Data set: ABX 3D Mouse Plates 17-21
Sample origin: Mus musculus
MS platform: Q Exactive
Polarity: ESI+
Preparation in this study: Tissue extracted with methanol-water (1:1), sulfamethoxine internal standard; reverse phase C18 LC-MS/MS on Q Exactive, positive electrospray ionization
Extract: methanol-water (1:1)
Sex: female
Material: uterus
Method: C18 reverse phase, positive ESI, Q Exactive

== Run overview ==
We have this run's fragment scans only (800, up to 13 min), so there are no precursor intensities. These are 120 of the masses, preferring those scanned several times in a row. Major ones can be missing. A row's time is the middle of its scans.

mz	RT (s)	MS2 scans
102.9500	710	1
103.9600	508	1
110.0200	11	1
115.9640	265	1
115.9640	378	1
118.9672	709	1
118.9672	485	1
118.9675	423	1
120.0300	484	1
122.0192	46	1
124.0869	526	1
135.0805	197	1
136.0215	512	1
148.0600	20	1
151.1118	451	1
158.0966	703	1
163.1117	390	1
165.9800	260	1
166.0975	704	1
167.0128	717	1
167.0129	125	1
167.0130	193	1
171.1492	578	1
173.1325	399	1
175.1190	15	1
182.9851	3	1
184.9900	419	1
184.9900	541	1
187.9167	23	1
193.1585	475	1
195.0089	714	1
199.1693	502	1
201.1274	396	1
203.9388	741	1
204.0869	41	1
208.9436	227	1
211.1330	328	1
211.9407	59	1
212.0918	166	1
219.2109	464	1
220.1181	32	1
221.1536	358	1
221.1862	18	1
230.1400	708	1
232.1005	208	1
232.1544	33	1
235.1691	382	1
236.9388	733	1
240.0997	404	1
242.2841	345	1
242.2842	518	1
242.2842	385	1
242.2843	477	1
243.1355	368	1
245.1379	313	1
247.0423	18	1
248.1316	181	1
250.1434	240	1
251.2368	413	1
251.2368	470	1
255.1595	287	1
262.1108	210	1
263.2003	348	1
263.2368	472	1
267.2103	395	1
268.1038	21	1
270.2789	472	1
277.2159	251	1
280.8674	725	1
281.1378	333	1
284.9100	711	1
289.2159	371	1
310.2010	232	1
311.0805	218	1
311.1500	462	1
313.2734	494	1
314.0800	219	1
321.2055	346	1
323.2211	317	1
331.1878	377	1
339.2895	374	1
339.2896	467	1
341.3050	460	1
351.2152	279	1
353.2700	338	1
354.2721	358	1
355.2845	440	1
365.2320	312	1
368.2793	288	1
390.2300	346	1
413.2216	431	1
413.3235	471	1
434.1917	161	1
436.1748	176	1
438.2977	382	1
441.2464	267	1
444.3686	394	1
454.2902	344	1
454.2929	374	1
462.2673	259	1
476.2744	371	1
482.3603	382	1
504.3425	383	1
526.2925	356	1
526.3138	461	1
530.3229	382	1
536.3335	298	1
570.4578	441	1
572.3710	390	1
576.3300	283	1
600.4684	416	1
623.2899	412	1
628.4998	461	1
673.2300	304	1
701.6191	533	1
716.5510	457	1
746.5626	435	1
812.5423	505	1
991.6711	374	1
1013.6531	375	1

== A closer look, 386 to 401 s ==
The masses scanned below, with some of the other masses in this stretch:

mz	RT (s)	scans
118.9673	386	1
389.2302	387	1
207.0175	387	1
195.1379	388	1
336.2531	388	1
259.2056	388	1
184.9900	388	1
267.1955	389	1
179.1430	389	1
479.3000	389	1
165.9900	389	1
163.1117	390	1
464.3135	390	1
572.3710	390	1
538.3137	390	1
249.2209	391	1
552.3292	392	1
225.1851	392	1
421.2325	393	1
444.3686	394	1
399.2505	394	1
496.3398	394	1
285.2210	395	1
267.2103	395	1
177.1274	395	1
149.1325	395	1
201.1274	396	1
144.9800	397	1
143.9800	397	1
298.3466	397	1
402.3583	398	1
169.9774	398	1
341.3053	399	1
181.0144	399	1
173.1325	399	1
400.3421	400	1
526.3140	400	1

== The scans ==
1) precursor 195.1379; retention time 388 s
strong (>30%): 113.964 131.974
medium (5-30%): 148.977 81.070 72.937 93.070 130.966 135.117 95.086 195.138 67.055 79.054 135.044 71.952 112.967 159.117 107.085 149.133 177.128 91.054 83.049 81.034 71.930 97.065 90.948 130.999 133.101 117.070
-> Ion formula C12H19O2+; adduct and structure open. Much of the strong signal is not assigned to this ion.

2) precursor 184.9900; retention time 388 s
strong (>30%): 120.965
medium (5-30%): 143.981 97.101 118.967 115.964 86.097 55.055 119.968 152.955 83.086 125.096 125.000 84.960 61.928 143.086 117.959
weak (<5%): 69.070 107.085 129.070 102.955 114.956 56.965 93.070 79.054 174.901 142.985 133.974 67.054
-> Likely inorganic or metal-containing ion. Confidence 0.80.

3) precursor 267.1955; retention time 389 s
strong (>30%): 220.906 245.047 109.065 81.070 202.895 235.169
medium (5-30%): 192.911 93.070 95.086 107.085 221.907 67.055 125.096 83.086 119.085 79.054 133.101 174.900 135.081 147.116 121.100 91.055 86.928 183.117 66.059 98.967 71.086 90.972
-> Ion formula C16H27O3+; adduct and structure open. This scan alone may not settle the call.

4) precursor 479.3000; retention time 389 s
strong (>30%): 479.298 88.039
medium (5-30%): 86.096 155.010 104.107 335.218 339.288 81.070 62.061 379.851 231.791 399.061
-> By mass alone: 104.107 C5H14NO+, 88.039 C3H6NO2+, 86.096 C5H12N+, 81.070 C6H9+, 62.061 C2H8NO+. Commonly read as 104.107 (choline), 86.096 (leucine or isoleucine immonium), though other structures fit.

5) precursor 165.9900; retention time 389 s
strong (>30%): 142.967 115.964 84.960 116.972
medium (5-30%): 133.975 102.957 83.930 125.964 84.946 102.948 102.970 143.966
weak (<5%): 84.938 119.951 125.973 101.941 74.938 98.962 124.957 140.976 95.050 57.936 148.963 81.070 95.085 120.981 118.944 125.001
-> Likely inorganic or metal-containing ion. Confidence 0.80.

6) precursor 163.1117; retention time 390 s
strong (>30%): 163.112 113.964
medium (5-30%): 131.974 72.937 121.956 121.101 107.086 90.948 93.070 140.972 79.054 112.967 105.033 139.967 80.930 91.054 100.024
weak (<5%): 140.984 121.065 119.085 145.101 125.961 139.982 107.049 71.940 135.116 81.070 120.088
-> Best ion formula, uncertain: C11H15O+. Much of the strong signal is not assigned to this ion.

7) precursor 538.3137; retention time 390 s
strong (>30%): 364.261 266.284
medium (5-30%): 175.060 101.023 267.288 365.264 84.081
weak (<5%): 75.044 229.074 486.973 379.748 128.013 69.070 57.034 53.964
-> A weak lead: PE O-20:2;O2, C25H48NO9P, [M+H]+. Confidence 0.75.
Peak formulas, by exact mass:
- 364.261 C18H39NO4P+
- 266.284 C18H36N+
- 175.060 C7H11O5+
- 101.023 C4H5O3+
- 84.081 C5H10N+

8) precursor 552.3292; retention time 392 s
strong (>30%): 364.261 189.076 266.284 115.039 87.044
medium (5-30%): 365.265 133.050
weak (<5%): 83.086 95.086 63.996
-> Best ion formula, uncertain: C26H51NO9P+. Confidence 0.58.
Peak formulas, by exact mass:
- 364.261 C18H39NO4P+
- 266.284 C18H36N+
- 189.076 C8H13O5+
- 133.050 C5H9O4+
- 115.039 C5H7O3+
- 95.086 C7H11+
- 87.044 C4H7O2+
- 83.086 C6H11+

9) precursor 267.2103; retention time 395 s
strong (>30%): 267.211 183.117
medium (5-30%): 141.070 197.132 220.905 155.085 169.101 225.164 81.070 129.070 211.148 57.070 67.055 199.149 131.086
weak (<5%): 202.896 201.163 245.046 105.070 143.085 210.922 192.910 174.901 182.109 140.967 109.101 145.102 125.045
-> Best ion formula, uncertain: C20H27+. Confidence 0.57.
Peak formulas, by exact mass:
- 267.211 C20H27+ precursor
- 225.164 C17H21+ (loss of C3H6)
- 211.148 C16H19+ (loss of C4H8)
- 201.163 C15H21+ (loss of C5H6)
- 199.149 C15H19+ (loss of C5H8)
- 197.132 C15H17+ (loss of C5H10)
- 183.117 C14H15+ (loss of C6H12)
- 169.101 C13H13+ (loss of C7H14)
- 155.085 C12H11+
- 145.102 C11H13+
- 143.085 C11H11+
- 141.070 C11H9+
- 131.086 C10H11+
- 129.070 C10H9+
- 109.101 C8H13+
- 105.070 C8H9+
- 81.070 C6H9+
- 67.055 C5H7+
- 57.070 C4H9+

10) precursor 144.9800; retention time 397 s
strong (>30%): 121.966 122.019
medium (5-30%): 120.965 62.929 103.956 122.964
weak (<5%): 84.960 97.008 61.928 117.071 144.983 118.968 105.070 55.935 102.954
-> Likely inorganic or metal-containing ion. Confidence 0.80.

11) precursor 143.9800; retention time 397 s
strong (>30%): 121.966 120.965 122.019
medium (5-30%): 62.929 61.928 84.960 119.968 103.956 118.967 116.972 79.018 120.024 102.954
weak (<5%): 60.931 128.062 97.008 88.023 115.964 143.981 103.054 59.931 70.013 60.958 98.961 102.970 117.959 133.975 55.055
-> Likely inorganic or metal-containing ion. Confidence 0.80.

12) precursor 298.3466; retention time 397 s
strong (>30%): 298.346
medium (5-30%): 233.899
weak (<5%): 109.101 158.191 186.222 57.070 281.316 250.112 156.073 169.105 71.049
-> Ion formula C20H44N+; adduct and structure open. This scan alone may not settle the call.

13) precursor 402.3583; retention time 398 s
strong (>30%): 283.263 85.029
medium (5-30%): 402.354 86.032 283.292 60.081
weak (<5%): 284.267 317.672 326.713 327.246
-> Best ion formula, uncertain: C23H48NO4+. Confidence 0.63.
Peak formulas, by exact mass:
- 402.354 C23H48NO4+ precursor
- 283.263 C18H35O2+
- 85.029 C4H5O2+
- 60.081 C3H10N+

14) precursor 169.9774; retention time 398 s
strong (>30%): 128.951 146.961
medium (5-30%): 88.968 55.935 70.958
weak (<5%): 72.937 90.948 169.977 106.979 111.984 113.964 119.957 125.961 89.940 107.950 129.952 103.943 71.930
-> Likely inorganic or metal-containing ion. Confidence 0.80.

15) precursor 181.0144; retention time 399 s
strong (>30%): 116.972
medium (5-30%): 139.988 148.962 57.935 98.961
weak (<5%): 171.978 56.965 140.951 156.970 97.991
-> Likely inorganic or metal-containing ion. Confidence 0.80.

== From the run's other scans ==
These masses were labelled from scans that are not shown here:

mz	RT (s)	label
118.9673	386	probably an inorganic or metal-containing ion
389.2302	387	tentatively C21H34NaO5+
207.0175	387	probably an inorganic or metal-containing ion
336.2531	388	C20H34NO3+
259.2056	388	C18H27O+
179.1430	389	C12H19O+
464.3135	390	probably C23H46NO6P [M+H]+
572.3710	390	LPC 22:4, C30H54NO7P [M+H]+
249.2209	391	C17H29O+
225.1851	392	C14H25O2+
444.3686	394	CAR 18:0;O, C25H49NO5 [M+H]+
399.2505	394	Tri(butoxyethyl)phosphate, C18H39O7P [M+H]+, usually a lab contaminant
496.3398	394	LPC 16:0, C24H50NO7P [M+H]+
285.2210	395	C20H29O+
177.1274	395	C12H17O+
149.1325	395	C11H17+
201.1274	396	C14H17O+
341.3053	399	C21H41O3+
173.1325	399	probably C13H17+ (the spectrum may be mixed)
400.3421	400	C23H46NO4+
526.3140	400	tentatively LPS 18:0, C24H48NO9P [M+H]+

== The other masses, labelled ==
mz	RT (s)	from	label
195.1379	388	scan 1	probably C12H19O2+ (the spectrum may be mixed)
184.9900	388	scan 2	probably an inorganic or metal-containing ion
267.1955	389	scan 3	probably C16H27O3+
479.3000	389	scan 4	unknown
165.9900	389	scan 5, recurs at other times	probably an inorganic or metal-containing ion (perhaps background, or a peak's tail)
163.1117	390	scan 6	tentatively C11H15O+ (the spectrum may be mixed)
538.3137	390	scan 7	tentatively PE O-20:2;O2, C25H48NO9P [M+H]+
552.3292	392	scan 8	tentatively C26H51NO9P+
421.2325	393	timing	probably [M+Na]+ of the molecule that gives 399.2505 (Tri(butoxyethyl)phosphate), usually a lab contaminant
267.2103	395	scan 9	tentatively C20H27+
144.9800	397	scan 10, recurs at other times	probably an inorganic or metal-containing ion (perhaps background, or a peak's tail)
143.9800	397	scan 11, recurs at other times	probably an inorganic or metal-containing ion (perhaps background, or a peak's tail)
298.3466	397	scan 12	probably C20H44N+
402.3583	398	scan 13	tentatively C23H48NO4+
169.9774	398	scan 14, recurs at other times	probably an inorganic or metal-containing ion (perhaps background, or a peak's tail)
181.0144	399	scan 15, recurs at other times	probably an inorganic or metal-containing ion (perhaps background, or a peak's tail)

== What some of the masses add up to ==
- At 394 s, 2 masses probably come from one molecule, Tri(butoxyethyl)phosphate (C18H39O7P), usually a lab contaminant: 399.2505 [M+H]+ and 421.2325 [M+Na]+.